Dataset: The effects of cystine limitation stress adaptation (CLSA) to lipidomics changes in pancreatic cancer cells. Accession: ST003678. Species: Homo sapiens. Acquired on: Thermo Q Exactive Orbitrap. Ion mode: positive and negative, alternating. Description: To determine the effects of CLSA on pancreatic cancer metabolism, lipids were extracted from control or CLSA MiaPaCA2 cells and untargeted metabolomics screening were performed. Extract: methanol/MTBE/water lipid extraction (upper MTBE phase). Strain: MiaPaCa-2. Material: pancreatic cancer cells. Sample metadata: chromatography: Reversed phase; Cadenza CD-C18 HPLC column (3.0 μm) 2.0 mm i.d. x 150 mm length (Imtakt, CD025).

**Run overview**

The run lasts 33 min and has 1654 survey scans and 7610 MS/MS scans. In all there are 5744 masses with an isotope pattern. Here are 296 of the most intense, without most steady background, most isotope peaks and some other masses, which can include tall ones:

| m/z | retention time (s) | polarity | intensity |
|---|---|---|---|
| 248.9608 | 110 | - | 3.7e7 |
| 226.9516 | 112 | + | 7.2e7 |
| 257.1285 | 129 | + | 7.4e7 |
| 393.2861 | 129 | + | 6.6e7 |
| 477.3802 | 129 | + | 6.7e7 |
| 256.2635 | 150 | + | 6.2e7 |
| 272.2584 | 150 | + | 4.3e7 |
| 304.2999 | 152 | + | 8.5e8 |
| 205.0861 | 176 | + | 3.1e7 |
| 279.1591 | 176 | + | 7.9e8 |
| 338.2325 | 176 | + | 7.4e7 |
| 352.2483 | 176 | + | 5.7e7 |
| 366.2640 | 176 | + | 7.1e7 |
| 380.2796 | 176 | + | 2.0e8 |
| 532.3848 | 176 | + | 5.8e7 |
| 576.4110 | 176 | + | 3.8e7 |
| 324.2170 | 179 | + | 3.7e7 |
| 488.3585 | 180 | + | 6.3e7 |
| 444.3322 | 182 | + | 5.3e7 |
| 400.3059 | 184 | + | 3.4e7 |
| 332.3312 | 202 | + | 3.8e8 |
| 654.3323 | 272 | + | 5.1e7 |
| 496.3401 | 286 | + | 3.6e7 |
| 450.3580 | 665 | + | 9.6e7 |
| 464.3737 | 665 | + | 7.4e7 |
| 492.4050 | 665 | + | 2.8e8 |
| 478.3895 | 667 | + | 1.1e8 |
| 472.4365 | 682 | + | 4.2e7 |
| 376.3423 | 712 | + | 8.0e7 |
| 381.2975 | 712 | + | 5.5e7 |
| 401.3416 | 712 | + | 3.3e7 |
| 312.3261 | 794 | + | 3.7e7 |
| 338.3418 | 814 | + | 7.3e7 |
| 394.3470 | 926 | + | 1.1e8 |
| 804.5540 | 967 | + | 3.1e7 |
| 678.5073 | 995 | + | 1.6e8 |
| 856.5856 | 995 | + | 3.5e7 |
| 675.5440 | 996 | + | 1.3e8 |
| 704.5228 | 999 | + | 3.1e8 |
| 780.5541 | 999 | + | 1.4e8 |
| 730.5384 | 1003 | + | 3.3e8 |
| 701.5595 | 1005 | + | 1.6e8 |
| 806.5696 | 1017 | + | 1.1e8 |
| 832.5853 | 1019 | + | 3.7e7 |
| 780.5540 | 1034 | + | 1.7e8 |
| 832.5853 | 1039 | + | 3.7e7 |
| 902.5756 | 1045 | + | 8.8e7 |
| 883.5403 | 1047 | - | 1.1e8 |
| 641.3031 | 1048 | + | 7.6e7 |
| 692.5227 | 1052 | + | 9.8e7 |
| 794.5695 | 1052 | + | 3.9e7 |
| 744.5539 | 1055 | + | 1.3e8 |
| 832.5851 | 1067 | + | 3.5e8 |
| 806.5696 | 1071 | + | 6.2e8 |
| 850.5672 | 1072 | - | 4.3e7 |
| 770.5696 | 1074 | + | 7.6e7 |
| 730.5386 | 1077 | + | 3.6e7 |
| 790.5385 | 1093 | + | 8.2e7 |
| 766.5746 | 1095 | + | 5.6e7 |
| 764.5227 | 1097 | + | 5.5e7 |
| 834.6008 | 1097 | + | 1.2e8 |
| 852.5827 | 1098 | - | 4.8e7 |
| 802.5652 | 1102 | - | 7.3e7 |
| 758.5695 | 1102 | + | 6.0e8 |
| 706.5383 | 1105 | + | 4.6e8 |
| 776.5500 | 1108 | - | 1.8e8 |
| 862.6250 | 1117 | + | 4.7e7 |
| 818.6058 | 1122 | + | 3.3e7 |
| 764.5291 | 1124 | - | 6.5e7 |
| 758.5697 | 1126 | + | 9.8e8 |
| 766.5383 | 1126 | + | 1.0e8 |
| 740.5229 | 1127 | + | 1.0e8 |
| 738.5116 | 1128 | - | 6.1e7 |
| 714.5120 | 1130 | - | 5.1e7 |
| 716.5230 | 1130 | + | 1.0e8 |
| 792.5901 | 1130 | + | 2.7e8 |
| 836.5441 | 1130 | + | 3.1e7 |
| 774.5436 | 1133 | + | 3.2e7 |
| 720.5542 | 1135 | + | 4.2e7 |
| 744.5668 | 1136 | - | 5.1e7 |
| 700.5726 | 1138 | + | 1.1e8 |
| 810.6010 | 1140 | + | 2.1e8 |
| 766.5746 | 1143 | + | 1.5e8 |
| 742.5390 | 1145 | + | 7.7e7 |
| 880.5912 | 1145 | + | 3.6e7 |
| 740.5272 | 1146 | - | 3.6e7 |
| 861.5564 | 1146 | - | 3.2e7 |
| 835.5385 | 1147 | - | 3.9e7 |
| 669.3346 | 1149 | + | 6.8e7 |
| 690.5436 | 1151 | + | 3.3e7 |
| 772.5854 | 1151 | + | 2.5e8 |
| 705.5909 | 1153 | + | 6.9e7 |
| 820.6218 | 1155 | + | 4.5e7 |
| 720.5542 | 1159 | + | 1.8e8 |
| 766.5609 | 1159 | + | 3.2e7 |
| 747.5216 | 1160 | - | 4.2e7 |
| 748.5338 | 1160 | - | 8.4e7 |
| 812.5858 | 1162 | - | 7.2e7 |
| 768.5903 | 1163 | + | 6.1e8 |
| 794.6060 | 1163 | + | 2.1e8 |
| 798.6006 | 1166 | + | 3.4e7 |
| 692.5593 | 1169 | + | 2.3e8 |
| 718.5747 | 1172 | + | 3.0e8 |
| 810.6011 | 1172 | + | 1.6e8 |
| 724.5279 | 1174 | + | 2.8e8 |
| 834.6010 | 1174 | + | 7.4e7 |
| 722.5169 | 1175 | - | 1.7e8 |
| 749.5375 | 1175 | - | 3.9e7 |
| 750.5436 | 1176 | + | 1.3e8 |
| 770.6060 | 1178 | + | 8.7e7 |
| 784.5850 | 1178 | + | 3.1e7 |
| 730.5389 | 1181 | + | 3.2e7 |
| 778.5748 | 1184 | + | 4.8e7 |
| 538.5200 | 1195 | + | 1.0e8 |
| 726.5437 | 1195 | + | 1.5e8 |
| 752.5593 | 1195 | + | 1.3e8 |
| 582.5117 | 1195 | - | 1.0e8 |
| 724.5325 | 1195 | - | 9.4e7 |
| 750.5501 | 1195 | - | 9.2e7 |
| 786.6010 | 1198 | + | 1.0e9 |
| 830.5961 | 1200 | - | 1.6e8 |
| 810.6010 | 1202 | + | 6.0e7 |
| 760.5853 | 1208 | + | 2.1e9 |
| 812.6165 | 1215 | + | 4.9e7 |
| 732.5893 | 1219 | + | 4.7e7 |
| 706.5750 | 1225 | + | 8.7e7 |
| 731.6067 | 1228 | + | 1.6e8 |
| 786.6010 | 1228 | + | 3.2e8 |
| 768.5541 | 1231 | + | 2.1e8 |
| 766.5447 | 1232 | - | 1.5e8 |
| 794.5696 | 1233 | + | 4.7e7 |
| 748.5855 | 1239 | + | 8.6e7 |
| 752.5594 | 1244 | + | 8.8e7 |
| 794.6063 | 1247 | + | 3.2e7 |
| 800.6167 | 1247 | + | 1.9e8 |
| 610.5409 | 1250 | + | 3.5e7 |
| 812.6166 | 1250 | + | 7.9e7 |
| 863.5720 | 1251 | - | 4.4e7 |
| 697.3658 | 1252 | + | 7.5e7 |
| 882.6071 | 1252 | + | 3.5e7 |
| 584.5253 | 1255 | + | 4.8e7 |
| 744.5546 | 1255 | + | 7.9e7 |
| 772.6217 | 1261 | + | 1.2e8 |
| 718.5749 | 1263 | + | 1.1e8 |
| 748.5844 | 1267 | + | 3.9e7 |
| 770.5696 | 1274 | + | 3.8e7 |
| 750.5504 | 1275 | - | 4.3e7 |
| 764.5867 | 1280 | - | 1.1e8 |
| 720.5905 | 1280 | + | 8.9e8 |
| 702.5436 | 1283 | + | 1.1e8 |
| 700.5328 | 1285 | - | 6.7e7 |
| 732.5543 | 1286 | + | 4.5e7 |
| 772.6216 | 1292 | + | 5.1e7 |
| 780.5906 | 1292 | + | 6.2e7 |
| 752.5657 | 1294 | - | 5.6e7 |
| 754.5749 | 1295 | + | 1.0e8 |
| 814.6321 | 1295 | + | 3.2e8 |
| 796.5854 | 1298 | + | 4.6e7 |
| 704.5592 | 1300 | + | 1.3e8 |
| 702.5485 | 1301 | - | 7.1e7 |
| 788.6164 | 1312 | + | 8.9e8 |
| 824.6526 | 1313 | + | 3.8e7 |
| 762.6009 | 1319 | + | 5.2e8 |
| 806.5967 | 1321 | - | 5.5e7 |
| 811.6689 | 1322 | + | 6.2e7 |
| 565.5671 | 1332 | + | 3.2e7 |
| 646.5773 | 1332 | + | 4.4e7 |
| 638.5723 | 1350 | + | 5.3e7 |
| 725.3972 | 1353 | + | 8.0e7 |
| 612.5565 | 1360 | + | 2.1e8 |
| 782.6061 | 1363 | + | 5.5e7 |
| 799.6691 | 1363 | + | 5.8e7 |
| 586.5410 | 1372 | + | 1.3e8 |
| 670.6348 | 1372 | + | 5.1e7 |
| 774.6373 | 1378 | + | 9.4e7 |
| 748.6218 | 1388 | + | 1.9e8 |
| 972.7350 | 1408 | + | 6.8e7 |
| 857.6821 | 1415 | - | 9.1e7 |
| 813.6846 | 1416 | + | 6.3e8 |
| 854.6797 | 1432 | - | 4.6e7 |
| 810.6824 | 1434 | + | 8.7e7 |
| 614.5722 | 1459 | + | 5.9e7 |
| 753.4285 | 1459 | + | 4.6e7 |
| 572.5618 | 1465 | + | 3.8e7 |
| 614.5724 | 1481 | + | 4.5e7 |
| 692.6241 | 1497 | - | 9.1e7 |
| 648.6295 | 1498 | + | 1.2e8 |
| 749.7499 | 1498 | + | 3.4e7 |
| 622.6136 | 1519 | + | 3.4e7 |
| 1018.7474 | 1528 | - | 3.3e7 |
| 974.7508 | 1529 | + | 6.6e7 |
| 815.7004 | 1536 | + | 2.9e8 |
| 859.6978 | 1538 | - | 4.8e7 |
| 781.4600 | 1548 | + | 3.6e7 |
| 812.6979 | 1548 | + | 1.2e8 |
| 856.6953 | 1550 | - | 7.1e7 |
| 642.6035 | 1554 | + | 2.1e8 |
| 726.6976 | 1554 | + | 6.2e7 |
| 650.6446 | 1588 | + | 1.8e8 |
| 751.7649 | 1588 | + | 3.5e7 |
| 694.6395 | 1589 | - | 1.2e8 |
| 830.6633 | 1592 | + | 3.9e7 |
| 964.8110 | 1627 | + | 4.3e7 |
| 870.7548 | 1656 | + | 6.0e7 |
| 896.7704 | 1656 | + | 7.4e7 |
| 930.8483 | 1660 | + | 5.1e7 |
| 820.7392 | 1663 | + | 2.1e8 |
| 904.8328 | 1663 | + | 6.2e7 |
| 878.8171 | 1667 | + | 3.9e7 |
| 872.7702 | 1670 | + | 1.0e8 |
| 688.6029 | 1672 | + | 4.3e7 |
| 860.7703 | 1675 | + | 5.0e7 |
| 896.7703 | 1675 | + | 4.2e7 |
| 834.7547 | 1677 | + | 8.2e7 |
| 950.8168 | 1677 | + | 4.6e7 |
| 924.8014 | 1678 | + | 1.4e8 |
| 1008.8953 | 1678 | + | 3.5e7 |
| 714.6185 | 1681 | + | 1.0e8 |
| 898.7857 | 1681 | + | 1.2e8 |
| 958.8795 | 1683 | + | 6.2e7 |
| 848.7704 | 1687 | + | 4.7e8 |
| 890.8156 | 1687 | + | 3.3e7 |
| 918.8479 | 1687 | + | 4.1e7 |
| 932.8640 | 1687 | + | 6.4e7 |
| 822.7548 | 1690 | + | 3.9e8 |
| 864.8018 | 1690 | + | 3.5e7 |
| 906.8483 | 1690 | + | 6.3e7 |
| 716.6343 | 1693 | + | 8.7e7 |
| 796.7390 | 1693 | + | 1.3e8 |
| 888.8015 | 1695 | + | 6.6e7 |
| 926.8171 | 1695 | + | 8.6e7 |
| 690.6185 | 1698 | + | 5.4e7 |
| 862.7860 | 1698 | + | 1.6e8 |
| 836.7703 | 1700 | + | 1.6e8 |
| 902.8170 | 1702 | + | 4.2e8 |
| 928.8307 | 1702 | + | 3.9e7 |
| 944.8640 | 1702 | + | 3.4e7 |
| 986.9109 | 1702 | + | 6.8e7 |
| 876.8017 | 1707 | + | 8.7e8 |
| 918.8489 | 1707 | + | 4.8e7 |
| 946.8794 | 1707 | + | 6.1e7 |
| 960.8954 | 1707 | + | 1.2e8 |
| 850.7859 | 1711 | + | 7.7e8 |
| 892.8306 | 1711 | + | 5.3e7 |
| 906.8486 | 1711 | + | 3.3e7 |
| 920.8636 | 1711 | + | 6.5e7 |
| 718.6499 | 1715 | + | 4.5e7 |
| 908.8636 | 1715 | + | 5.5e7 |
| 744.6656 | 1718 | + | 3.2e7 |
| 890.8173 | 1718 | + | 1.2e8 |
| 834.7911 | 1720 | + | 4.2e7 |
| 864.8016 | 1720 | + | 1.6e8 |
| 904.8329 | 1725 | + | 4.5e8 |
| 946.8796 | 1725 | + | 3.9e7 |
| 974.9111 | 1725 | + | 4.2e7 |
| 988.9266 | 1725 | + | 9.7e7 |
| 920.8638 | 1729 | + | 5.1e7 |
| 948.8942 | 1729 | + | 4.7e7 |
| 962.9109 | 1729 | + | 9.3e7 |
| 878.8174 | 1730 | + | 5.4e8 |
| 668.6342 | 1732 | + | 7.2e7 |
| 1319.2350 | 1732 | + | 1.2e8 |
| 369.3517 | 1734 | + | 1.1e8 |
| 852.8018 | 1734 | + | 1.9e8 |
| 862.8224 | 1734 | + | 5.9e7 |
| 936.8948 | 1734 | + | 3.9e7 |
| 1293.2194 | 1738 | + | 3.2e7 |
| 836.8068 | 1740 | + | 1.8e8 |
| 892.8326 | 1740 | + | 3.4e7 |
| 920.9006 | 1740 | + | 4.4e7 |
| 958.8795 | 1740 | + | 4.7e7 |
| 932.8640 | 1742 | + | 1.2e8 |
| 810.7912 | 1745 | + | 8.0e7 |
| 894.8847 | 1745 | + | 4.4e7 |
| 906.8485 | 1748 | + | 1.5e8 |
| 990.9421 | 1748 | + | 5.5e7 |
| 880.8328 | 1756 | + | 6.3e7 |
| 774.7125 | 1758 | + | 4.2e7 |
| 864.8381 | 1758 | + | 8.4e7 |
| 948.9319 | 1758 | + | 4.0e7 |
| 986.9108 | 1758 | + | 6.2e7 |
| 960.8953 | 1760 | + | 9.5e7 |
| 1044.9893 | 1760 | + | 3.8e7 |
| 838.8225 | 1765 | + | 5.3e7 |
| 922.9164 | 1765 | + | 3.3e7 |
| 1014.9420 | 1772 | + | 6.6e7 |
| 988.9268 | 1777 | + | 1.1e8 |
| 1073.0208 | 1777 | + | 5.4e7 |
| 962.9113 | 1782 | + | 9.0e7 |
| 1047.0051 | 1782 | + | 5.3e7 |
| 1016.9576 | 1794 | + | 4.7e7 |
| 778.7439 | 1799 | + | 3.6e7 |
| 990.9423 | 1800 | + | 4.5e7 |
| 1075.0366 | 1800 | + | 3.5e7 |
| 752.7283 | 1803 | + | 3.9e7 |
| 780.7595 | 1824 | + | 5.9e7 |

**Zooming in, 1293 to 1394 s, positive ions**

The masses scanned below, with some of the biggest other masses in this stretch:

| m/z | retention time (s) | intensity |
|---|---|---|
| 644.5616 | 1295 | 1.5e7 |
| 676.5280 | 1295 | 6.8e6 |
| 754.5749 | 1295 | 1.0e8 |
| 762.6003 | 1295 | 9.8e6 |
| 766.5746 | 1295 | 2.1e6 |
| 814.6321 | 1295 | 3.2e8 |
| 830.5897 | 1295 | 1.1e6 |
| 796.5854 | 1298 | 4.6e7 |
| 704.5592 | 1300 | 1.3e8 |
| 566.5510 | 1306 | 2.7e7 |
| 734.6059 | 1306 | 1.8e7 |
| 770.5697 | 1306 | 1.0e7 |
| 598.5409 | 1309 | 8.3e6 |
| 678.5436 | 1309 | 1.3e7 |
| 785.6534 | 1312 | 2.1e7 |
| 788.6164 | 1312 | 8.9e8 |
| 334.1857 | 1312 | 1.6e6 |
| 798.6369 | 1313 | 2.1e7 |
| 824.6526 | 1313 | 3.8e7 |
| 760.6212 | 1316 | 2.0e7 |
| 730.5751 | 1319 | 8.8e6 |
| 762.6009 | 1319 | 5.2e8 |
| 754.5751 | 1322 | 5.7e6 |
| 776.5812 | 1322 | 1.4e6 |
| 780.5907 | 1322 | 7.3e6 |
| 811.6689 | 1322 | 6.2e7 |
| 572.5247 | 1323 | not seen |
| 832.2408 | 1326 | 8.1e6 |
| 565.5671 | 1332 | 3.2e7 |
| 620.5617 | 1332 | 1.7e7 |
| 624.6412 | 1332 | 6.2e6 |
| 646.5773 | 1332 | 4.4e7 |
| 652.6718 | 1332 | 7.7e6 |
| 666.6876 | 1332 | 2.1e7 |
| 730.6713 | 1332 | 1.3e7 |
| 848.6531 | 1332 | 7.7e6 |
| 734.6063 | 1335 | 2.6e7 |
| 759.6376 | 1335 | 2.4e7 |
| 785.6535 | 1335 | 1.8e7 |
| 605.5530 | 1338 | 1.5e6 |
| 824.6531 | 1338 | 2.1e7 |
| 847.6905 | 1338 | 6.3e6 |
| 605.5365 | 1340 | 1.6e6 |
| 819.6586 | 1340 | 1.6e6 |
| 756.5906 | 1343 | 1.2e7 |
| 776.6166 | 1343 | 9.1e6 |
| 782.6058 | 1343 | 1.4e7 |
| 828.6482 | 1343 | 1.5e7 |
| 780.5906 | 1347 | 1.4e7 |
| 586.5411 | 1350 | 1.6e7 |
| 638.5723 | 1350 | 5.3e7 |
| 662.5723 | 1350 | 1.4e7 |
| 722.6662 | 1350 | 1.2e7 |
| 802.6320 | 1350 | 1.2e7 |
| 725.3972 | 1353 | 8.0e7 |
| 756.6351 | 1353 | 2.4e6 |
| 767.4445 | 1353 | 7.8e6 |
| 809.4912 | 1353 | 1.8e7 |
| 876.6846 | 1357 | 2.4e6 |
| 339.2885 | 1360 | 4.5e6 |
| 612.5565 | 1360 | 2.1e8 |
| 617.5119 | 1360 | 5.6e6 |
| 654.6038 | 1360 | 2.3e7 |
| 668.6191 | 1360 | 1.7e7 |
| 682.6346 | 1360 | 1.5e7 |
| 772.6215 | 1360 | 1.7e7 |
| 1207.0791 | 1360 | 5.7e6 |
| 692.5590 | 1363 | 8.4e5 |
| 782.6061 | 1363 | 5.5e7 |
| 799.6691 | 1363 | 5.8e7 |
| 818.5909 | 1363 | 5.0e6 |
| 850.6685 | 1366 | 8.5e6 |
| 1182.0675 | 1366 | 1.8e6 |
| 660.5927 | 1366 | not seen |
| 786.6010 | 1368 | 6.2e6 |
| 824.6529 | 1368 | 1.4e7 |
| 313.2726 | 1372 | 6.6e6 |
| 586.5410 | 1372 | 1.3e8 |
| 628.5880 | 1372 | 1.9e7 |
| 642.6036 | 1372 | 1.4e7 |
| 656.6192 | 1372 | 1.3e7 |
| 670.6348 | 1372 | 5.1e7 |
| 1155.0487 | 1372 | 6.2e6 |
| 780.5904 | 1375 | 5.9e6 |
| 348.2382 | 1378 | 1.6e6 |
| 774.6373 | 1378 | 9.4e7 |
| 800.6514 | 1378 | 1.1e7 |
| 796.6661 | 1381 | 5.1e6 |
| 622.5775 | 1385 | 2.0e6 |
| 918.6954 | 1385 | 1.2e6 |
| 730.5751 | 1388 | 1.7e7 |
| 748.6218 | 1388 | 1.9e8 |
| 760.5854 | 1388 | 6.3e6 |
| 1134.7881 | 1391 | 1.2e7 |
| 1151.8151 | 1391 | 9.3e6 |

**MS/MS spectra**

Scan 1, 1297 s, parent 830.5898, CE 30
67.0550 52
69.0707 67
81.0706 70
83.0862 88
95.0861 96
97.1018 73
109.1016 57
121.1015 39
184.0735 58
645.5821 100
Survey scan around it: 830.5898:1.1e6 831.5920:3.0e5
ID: [M+H]+ of PS 39:2, C45H84NO10P (rule-based lipid annotation).
Fragment ions: 67.0550: C5H7+; 69.0707: C5H9+; 81.0706: C6H9+; 83.0862: C6H11+; 95.0861: C7H11+; 97.1018: C7H13+; 109.1016: C8H13+; 121.1015: C9H13+; 645.5821: C42H77O4+

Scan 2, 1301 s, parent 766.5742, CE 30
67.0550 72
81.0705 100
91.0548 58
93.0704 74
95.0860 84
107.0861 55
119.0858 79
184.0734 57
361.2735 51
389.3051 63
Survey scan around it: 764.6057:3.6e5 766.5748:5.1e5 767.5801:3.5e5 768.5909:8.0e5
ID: Lipid: PC O-36:5 (C44H80NO7P, [M+H]+).
Fragment ions: 67.0550: C5H7+; 81.0705: C6H9+; 91.0548: C7H7+; 93.0704: C7H9+; 95.0860: C7H11+; 107.0861: C8H11+; 119.0858: C9H11+; 184.0734: C5H15NO4P+; 361.2735: C23H37O3+; 389.3051: C25H41O3+

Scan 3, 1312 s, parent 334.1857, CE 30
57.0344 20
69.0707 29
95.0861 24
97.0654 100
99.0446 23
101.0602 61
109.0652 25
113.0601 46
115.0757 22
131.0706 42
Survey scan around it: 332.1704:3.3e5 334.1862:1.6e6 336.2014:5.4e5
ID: Likely formula C15H24O7 ([M+NH4]+, ion C15H28NO7+). Estimated probability 0.90.
Fragment ions: 57.0344: C3H5O+; 69.0707: C5H9+; 95.0861: C7H11+; 97.0654: C6H9O+; 99.0446: C5H7O2+; 101.0602: C5H9O2+; 109.0652: C7H9O+; 113.0601: C6H9O2+; 115.0757: C6H11O2+; 131.0706: C6H11O3+

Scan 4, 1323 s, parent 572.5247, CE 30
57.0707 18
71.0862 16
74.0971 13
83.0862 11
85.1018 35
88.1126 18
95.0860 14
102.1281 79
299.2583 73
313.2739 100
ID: Best ion formula, uncertain: C34H70NO5+. Estimated probability 0.87.
Fragment ions: 57.0707: C4H9+; 71.0862: C5H11+; 83.0862: C6H11+; 85.1018: C6H13+; 95.0860: C7H11+; 299.2583: C18H35O3+; 313.2739: C19H37O3+

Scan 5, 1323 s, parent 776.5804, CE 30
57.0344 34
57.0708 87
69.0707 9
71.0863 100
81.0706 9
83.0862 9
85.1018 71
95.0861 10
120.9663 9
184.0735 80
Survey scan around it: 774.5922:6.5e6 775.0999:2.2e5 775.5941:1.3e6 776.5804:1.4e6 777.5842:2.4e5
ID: A weak lead: PS O-36:1, C42H82NO9P, [M+H]+. Estimated probability 0.58.
Fragment ions: 57.0344: C3H5O+; 57.0708: C4H9+; 69.0707: C5H9+; 71.0863: C5H11+; 81.0706: C6H9+; 83.0862: C6H11+; 85.1018: C6H13+; 95.0861: C7H11+; 184.0735: C5H15NO4P+

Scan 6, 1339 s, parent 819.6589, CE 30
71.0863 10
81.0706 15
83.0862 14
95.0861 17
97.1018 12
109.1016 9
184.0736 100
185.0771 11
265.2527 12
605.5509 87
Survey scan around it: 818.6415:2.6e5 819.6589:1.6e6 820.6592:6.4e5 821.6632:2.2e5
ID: Likely formula C45H88NO8P ([M+NH4]+, ion C45H92N2O8P+). Estimated probability 0.90.
Fragment ions: 71.0863: C5H11+; 81.0706: C6H9+; 83.0862: C6H11+; 95.0861: C7H11+; 97.1018: C7H13+; 109.1016: C8H13+; 184.0736: C5H15NO4P+; 265.2527: C18H33O+; 605.5509: C39H73O4+

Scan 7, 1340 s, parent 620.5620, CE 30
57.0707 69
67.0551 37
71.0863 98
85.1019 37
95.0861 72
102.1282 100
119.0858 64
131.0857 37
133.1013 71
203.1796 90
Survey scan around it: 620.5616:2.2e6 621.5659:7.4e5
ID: Ion formula C39H74NO4+; adduct and structure open. Estimated probability 0.98.
Fragment ions: 57.0707: C4H9+; 67.0551: C5H7+; 71.0863: C5H11+; 85.1019: C6H13+; 95.0861: C7H11+; 119.0858: C9H11+; 131.0857: C10H11+; 133.1013: C10H13+; 203.1796: C15H23+

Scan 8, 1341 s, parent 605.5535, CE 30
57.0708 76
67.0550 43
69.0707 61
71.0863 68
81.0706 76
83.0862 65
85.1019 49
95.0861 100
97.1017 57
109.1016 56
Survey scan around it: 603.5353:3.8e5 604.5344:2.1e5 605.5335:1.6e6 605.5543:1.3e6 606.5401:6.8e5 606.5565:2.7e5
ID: Comes out with scan 6, whose fragments include this mass, so it may be a piece broken off in the ion source. Going by this scan only: Likely formula C39H74O5 ([M+H-H2O]+, ion C39H73O4+). Estimated probability 0.96.
Fragment ions: 57.0708: C4H9+; 67.0550: C5H7+; 69.0707: C5H9+; 71.0863: C5H11+; 81.0706: C6H9+; 83.0862: C6H11+; 85.1019: C6H13+; 95.0861: C7H11+; 97.1017: C7H13+; 109.1016: C8H13+

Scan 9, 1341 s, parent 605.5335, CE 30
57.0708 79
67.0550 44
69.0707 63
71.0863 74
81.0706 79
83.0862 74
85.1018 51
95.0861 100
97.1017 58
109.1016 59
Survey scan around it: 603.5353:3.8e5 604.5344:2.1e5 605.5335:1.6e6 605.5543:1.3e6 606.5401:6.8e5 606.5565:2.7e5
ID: Fragments with one fitting formula: 109.1016 C8H13+, 97.1017 C7H13+, 95.0861 C7H11+, 85.1018 C6H13+, 83.0862 C6H11+, 81.0706 C6H9+, 71.0863 C5H11+, 69.0707 C5H9+, 67.0550 C5H7+.

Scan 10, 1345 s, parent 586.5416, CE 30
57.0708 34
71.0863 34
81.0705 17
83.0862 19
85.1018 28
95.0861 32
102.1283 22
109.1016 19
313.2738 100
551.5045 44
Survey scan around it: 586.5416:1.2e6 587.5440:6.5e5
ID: Ion formula C35H72NO5+; adduct and structure open. Estimated probability 1.00.
Fragment ions: 57.0708: C4H9+; 71.0863: C5H11+; 81.0705: C6H9+; 83.0862: C6H11+; 85.1018: C6H13+; 95.0861: C7H11+; 109.1016: C8H13+; 313.2738: C19H37O3+; 551.5045: C35H67O4+ (H2O + NH3 lost)

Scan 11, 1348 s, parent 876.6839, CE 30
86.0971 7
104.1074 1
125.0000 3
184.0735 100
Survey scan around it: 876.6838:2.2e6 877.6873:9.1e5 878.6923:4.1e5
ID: Probably PC O-44:6, C52H94NO7P, as [M+H]+. Estimated probability 0.88.
Fragment ions: 86.0971: C5H12N+; 184.0735: C5H15NO4P+

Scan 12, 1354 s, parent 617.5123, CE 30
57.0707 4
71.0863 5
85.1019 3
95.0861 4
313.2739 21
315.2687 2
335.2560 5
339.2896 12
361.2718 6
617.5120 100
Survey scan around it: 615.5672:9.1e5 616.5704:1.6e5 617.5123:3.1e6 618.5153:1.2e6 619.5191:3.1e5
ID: Best ion formula, uncertain: C37H70NaO5+.
Fragment ions: 57.0707: C4H9+; 71.0863: C5H11+; 85.1019: C6H13+; 95.0861: C7H11+; 313.2739: C19H37O3+; 315.2687: C22H35O+; 335.2560: C19H36NaO3+; 339.2896: C21H39O3+; 361.2718: C21H38NaO3+; 617.5120: precursor

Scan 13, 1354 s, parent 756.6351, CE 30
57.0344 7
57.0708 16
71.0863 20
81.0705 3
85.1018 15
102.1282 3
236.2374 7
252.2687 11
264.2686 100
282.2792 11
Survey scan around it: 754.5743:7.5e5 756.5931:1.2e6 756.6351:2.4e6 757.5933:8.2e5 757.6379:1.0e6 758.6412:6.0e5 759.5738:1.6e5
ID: Fragments are those of a hexosylceramide. Mass fits HexCer 18:1;O2/20:0, C44H85NO8, as [M+H]+.
Fragment ions: 57.0344: C3H5O+; 57.0708: C4H9+; 71.0863: C5H11+; 85.1018: C6H13+; 236.2374: C16H30N+; 252.2687: C17H34N+; 264.2686: C18H34N+; 282.2792: C18H36NO+

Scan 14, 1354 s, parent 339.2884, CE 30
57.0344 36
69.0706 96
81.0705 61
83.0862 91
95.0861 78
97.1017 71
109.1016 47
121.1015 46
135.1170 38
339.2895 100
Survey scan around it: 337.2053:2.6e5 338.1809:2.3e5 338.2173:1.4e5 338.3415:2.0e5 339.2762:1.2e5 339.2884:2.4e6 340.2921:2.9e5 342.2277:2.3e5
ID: Comes out with scan 12, whose fragments include this mass, so it may be a piece broken off in the ion source. Without that clue: Ion formula C21H39O3+; adduct and structure open. Estimated probability 1.00.
Fragment ions: 57.0344: C3H5O+; 69.0706: C5H9+; 81.0705: C6H9+; 83.0862: C6H11+; 95.0861: C7H11+; 97.1017: C7H13+; 109.1016: C8H13+; 121.1015: C9H13+; 135.1170: C10H15+; 339.2895: precursor

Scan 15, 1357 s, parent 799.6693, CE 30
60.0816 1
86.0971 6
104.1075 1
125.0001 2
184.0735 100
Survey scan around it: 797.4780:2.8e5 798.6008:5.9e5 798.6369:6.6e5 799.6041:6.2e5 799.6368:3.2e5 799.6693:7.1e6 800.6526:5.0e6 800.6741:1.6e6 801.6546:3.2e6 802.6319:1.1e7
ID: SM 41:2;O2, C46H91N2O6P, [M+H]+; sphingomyelin by its class-specific fragments. Sum composition; the individual chains are not resolved.
Fragment ions: 86.0971: C5H12N+; 184.0735: C5H15NO4P+

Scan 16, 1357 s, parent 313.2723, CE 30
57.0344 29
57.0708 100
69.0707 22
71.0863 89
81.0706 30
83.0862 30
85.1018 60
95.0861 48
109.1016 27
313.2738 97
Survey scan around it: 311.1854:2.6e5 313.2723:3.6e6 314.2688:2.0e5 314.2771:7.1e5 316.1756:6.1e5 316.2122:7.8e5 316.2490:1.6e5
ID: Ion formula C19H37O3+; adduct and structure open. May be an in-source fragment. Estimated probability 1.00.
Fragment ions: 57.0344: C3H5O+; 57.0708: C4H9+; 69.0707: C5H9+; 71.0863: C5H11+; 81.0706: C6H9+; 83.0862: C6H11+; 85.1018: C6H13+; 95.0861: C7H11+; 109.1016: C8H13+; 313.2738: precursor

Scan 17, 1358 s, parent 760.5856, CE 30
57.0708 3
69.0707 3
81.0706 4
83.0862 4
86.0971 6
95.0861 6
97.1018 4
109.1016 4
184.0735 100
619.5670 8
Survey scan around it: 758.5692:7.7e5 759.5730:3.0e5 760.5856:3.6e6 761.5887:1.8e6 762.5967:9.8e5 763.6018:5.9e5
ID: Ion formula C42H83NO8P+; adduct and structure open. Estimated probability 0.99.
Fragment ions: 81.0706: C6H9+; 83.0862: C6H11+; 86.0971: C5H12N+; 95.0861: C7H11+; 184.0735: C5H15NO4P+; 619.5670: C40H75O4+

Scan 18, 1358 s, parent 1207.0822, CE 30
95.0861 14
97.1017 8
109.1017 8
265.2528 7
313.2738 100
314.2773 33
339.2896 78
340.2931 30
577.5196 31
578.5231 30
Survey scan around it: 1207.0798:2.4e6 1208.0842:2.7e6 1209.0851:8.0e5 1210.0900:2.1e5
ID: Appears at about the same time as scan 12, and together they fit one molecule, C37H70O5, as [M+Na]+ there and [2M+NH4]+ here. So this ion is probably C74H144NO10+.
Fragment ions: 95.0861: C7H11+; 97.1017: C7H13+; 109.1017: C8H13+; 265.2528: C18H33O+; 313.2738: C19H37O3+; 339.2896: C21H39O3+

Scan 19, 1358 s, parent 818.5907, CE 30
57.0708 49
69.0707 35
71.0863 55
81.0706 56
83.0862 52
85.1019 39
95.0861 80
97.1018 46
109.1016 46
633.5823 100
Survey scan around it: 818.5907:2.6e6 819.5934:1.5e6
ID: Level 3: PS 38:1 | C44H84NO10P | [M+H]+.
Fragment ions: 57.0708: C4H9+; 69.0707: C5H9+; 71.0863: C5H11+; 81.0706: C6H9+; 83.0862: C6H11+; 85.1019: C6H13+; 95.0861: C7H11+; 97.1018: C7H13+; 109.1016: C8H13+; 633.5823: C41H77O4+

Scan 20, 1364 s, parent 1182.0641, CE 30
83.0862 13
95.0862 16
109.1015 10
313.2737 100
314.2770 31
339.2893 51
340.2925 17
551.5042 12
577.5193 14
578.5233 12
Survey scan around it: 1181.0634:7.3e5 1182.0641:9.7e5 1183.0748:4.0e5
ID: Fragments with one fitting formula: 109.1015 C8H13+, 95.0862 C7H11+, 83.0862 C6H11+.

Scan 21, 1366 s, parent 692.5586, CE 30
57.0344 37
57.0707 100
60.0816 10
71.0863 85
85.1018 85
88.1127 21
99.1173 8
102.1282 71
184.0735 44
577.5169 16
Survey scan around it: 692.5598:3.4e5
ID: Likely formula C38H78NO7P ([M+H]+, ion C38H79NO7P+). Estimated probability 0.94. Likely class: Glycerophospholipids.
Fragment ions: 57.0344: C3H5O+; 57.0707: C4H9+; 60.0816: C3H10N+; 71.0863: C5H11+; 85.1018: C6H13+; 88.1127: C5H14N+; 99.1173: C7H15+; 102.1282: C6H16N+; 184.0735: C5H15NO4P+; 577.5169: C37H69O4+

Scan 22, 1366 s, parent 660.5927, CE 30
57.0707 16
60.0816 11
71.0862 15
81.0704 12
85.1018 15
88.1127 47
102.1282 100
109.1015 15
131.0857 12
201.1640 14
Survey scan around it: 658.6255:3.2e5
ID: Ranked ion formulas (unconfirmed): C42H78NO4+, score 0.82. If C42H78NO4+: fragment formulas: 201.1640 C15H21+, 131.0857 C10H11+, 109.1015 C8H13+, 85.1018 C6H13+, 81.0704 C6H9+, 71.0862 C5H11+, 57.0707 C4H9+.

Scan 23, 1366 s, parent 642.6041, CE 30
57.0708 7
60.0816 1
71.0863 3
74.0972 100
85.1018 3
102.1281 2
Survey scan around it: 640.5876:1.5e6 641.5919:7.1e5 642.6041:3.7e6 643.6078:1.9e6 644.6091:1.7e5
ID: Ion formula C39H80NO5+; adduct and structure open. Estimated probability 0.94.
Fragment ions: 57.0708: C4H9+

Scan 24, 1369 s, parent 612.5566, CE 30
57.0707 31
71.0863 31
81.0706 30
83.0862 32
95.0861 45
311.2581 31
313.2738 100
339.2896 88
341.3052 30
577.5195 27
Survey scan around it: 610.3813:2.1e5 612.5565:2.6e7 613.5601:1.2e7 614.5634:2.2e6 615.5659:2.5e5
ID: This mass peaks at the same time as that of scan 12, and together they fit one molecule, C37H70O5, as [M+Na]+ there and [M+NH4]+ here. Level 3: DG 34:1 | C37H70O5 | [M+NH4]+.
Fragment ions: 57.0707: C4H9+; 71.0863: C5H11+; 81.0706: C6H9+; 83.0862: C6H11+; 95.0861: C7H11+; 311.2581: C19H35O3+; 313.2738: C19H37O3+; 339.2896: C21H39O3+; 341.3052: C21H41O3+; 577.5195: C37H69O4+ (H2O + NH3 lost)

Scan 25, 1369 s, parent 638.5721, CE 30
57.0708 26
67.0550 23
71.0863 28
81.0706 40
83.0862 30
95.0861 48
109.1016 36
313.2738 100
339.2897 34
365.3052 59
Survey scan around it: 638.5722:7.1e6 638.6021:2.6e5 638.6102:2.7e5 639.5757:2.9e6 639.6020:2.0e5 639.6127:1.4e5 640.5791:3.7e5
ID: Ion formula C39H76NO5+; adduct and structure open. Estimated probability 1.00.
Fragment ions: 57.0708: C4H9+; 67.0550: C5H7+; 71.0863: C5H11+; 81.0706: C6H9+; 83.0862: C6H11+; 95.0861: C7H11+; 109.1016: C8H13+; 313.2738: C19H37O3+; 339.2897: C21H39O3+; 365.3052: C23H41O3+

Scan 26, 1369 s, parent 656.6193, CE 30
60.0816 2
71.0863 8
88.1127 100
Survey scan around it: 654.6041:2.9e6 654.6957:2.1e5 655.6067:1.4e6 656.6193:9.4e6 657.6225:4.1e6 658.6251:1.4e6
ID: Ion formula C40H82NO5+; adduct and structure open. Estimated probability 0.95.
Fragment ions: 71.0863: C5H11+; 88.1127: C5H14N+

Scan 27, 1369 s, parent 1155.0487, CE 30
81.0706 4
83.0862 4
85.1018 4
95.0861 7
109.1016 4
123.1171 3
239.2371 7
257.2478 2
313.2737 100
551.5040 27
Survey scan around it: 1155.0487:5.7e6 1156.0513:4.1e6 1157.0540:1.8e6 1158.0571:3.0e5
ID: Best ion formula, uncertain: C70H140NO10+.
Fragment ions: 95.0861: C7H11+; 109.1016: C8H13+; 239.2371: C16H31O+; 313.2737: C19H37O3+

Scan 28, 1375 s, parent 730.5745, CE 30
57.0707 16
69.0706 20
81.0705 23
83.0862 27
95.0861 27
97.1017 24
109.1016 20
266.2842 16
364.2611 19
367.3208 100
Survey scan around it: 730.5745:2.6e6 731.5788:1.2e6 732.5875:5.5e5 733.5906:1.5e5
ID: Ion formula C41H81NO7P+; adduct and structure open. Estimated probability 1.00. Likely class: Glycerophospholipids.
Fragment ions: 57.0707: C4H9+; 69.0706: C5H9+; 81.0705: C6H9+; 83.0862: C6H11+; 95.0861: C7H11+; 97.1017: C7H13+; 109.1016: C8H13+; 266.2842: C18H36N+; 364.2611: C18H39NO4P+; 367.3208: C23H43O3+

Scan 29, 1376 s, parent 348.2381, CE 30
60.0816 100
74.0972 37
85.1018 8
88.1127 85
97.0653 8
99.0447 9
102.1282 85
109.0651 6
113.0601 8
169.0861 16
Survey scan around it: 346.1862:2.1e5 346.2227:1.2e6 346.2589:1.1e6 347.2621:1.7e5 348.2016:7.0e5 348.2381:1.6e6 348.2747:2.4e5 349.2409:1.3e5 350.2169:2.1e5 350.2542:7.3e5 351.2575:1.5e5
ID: Best ion formula, uncertain: C17H34NO6+. Estimated probability 0.85.
Fragment ions: 85.1018: C6H13+; 97.0653: C6H9O+; 99.0447: C5H7O2+; 109.0651: C7H9O+; 113.0601: C6H9O2+; 169.0861: C9H13O3+

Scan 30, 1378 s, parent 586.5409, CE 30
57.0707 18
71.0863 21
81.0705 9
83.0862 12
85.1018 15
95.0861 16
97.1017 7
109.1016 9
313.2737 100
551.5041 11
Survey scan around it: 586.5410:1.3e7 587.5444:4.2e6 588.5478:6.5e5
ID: diacylglycerol; DG 16:0_16:0; C35H68O5; [M+NH4]+.
Fragment ions: 57.0707: C4H9+; 71.0863: C5H11+; 81.0705: C6H9+; 83.0862: C6H11+; 85.1018: C6H13+; 95.0861: C7H11+; 97.1017: C7H13+; 109.1016: C8H13+; 313.2737: C19H37O3+; 551.5041: C35H67O4+ (H2O + NH3 lost)

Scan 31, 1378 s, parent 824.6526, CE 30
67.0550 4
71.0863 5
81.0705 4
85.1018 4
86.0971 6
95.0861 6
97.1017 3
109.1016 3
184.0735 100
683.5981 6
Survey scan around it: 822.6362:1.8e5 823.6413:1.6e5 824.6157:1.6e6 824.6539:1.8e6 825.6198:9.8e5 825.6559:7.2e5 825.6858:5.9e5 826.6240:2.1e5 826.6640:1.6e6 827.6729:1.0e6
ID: Lipid: PC O-40:4 (C48H90NO7P, [M+H]+).
Fragment ions: 71.0863: C5H11+; 81.0705: C6H9+; 86.0971: C5H12N+; 95.0861: C7H11+; 184.0735: C5H15NO4P+; 683.5981: C45H79O4+

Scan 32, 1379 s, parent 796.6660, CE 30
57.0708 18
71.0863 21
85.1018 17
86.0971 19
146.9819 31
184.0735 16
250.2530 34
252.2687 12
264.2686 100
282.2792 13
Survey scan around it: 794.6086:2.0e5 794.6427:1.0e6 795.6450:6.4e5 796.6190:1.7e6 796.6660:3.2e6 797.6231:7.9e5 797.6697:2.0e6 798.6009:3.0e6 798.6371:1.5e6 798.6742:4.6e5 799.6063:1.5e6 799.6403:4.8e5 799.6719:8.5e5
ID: Fragments are those of a hexosylceramide. Mass fits HexCer 41:2;O2, C47H89NO8, as [M+H]+.
Fragment ions: 57.0708: C4H9+; 71.0863: C5H11+; 85.1018: C6H13+; 250.2530: C17H32N+; 252.2687: C17H34N+; 264.2686: C18H34N+; 282.2792: C18H36NO+

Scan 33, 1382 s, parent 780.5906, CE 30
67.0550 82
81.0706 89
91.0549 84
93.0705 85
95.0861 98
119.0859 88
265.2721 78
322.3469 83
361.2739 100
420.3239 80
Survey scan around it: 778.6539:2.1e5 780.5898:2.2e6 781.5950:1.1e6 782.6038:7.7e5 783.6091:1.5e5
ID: Ion formula C45H83NO7P+; adduct and structure open. Estimated probability 1.00.
Fragment ions: 67.0550: C5H7+; 81.0706: C6H9+; 91.0549: C7H7+; 93.0705: C7H9+; 95.0861: C7H11+; 119.0859: C9H11+; 322.3469: C22H44N+; 361.2739: C23H37O3+; 420.3239: C22H47NO4P+

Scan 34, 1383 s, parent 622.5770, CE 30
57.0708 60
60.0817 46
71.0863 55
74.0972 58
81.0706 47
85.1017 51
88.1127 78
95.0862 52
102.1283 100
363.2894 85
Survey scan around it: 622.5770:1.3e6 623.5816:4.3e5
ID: Ion formula C39H76NO4+; adduct and structure open. Estimated probability 0.93.
Fragment ions: 57.0708: C4H9+; 71.0863: C5H11+; 81.0706: C6H9+; 85.1017: C6H13+; 95.0862: C7H11+

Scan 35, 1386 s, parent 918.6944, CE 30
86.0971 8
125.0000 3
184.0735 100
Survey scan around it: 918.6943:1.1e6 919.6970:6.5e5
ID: Likely formula C54H96NO8P ([M+H]+, ion C54H97NO8P+). Estimated probability 1.00.
Fragment ions: 86.0971: C5H12N+; 184.0735: C5H15NO4P+

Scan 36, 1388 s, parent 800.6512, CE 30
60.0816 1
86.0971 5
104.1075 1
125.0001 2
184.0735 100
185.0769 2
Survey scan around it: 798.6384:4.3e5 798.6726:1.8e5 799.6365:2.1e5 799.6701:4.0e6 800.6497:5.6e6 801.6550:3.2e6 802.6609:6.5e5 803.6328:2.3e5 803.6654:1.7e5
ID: ether phosphatidylcholine; PC O-38:2; C46H90NO7P; [M+H]+. Only the total of carbons and double bonds is known.
Fragment ions: 86.0971: C5H12N+; 184.0735: C5H15NO4P+

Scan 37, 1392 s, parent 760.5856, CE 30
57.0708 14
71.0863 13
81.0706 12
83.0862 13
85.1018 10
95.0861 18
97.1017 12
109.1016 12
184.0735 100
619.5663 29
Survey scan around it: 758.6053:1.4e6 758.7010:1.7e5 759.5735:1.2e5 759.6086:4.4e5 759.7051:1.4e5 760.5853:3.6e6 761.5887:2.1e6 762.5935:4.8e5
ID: Ion formula C42H83NO8P+; adduct and structure open. Estimated probability 0.99. Likely class: Glycerophospholipids.
Fragment ions: 57.0708: C4H9+; 71.0863: C5H11+; 81.0706: C6H9+; 83.0862: C6H11+; 85.1018: C6H13+; 95.0861: C7H11+; 97.1017: C7H13+; 109.1016: C8H13+; 184.0735: C5H15NO4P+; 619.5663: C40H75O4+

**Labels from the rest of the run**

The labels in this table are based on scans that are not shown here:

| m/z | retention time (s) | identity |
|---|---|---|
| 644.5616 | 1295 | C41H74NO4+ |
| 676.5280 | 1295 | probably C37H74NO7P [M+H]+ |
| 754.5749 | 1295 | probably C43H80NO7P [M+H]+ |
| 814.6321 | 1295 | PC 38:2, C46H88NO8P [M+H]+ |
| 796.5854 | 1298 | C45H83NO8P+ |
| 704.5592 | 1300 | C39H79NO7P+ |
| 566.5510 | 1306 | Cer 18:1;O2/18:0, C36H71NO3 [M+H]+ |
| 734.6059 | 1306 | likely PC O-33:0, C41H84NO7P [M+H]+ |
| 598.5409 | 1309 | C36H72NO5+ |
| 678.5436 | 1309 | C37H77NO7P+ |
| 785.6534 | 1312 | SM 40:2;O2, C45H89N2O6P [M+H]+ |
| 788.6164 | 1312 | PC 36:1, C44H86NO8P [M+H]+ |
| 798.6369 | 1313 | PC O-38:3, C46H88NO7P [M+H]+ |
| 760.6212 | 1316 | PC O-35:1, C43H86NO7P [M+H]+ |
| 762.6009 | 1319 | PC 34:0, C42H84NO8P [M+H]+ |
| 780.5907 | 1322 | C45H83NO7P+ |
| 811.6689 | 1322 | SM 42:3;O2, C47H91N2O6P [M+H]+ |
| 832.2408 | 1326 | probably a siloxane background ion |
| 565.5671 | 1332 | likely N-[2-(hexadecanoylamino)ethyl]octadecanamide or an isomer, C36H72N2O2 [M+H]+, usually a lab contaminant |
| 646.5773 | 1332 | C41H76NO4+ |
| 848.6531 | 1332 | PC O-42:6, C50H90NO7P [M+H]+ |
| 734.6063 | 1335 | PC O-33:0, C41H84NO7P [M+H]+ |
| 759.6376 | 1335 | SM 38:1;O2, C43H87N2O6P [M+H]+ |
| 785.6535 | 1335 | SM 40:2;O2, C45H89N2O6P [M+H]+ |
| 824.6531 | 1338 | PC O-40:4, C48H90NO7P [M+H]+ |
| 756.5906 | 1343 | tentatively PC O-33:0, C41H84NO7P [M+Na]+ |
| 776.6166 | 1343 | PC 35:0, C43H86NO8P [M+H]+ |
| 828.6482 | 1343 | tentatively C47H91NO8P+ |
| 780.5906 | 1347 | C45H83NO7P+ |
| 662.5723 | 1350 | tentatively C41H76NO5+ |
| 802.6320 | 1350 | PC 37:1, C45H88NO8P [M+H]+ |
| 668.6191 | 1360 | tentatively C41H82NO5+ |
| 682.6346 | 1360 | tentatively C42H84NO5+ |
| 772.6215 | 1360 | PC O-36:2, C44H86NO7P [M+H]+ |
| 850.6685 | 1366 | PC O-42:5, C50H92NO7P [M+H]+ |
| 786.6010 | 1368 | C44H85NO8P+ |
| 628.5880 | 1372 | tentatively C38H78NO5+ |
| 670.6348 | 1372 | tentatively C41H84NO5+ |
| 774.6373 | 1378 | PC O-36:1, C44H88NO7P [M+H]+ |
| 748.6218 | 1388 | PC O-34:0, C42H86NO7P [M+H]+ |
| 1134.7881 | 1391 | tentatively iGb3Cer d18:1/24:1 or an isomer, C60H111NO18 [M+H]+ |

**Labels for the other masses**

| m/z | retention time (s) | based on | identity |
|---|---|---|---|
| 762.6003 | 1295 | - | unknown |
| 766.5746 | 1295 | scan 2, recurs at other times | PC O-36:5, C44H80NO7P [M+H]+ (perhaps background, or a peak's tail) |
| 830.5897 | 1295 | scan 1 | PS 39:2, C45H84NO10P [M+H]+ |
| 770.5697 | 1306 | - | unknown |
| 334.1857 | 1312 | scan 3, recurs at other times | probably C15H24O7 [M+NH4]+ (perhaps background, or a peak's tail) |
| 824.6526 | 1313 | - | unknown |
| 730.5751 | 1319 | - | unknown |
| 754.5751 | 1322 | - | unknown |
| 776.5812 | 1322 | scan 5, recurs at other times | tentatively PS O-36:1, C42H82NO9P [M+H]+ (perhaps background, or a peak's tail) |
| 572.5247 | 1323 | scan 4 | tentatively C34H70NO5+ (not in the survey scan, so doubtful) |
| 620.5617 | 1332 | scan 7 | C39H74NO4+ |
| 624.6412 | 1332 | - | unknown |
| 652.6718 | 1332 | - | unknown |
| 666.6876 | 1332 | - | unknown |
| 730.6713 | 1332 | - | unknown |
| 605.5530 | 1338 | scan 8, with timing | C39H73O4+, probably an in-source fragment of the molecule that gives 819.6586 (C45H88NO8P) |
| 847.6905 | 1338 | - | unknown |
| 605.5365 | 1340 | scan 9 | unknown |
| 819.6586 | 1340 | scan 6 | probably C45H88NO8P [M+NH4]+ |
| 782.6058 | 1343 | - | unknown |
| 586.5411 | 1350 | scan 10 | C35H72NO5+ |
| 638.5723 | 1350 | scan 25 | C39H76NO5+ |
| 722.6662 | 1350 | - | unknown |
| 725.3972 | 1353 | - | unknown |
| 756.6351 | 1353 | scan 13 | HexCer 18:1;O2/20:0, C44H85NO8 [M+H]+ |
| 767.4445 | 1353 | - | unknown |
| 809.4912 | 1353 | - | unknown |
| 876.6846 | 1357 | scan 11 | likely PC O-44:6, C52H94NO7P [M+H]+ |
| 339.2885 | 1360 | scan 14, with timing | C21H39O3+, probably an in-source fragment of the molecule that gives 612.5565 (DG 34:1) |
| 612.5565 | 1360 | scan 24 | DG 34:1, C37H70O5 [M+NH4]+ |
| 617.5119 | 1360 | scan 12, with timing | probably [M+Na]+ of the molecule that gives 612.5565 (DG 34:1) |
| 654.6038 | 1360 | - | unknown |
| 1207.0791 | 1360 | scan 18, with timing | probably [2M+NH4]+ of the molecule that gives 612.5565 (DG 34:1) |
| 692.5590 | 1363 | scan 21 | probably C38H78NO7P [M+H]+ |
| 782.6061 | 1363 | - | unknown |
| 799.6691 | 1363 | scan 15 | SM 41:2;O2, C46H91N2O6P [M+H]+ |
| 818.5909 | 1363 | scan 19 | PS 38:1, C44H84NO10P [M+H]+ |
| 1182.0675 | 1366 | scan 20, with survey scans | probably an isotope peak of 1181.0637 |
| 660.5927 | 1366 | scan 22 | unknown |
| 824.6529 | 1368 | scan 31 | PC O-40:4, C48H90NO7P [M+H]+ |
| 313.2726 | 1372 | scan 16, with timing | C19H37O3+, probably an in-source fragment of the molecule that gives 586.5410 (DG 16:0_16:0) |
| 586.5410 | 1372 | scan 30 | DG 16:0_16:0, C35H68O5 [M+NH4]+ |
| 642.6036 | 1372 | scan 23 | C39H80NO5+ |
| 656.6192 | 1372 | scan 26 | C40H82NO5+ |
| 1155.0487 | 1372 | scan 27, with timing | probably [2M+NH4]+ of the molecule that gives 586.5410 (DG 16:0_16:0) |
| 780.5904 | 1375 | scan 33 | C45H83NO7P+ |
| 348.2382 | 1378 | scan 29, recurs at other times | tentatively C17H34NO6+ (perhaps background, or a peak's tail) |
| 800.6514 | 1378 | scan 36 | PC O-38:2, C46H90NO7P [M+H]+ |
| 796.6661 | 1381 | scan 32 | HexCer 41:2;O2, C47H89NO8 [M+H]+ |
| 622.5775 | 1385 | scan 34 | C39H76NO4+ |
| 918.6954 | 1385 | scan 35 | probably C54H96NO8P [M+H]+ |
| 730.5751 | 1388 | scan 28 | C41H81NO7P+ |
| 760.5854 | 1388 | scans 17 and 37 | C42H83NO8P+ |
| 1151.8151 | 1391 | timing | probably [M+NH4]+ of the molecule that gives 1134.7881 (tentatively iGb3Cer d18:1/24:1 or an isomer) |

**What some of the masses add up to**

- At 1340 s, 2 masses probably come from one molecule, C45H88NO8P: 819.6586 [M+NH4]+ and 605.5530 fragment.
- At 1360 s, 4 masses probably come from one molecule, DG 34:1 (C37H70O5): 612.5565 [M+NH4]+, 617.5119 [M+Na]+, 1207.0791 [2M+NH4]+ and 339.2885 fragment.
- At 1372 s, 3 masses probably come from one molecule, DG 16:0_16:0 (C35H68O5): 586.5410 [M+NH4]+, 1155.0487 [2M+NH4]+ and 313.2726 fragment.
- At 1391 s, 2 masses probably come from one molecule, tentatively iGb3Cer d18:1/24:1 or an isomer (C60H111NO18): 1134.7881 [M+H]+ and 1151.8151 [M+NH4]+.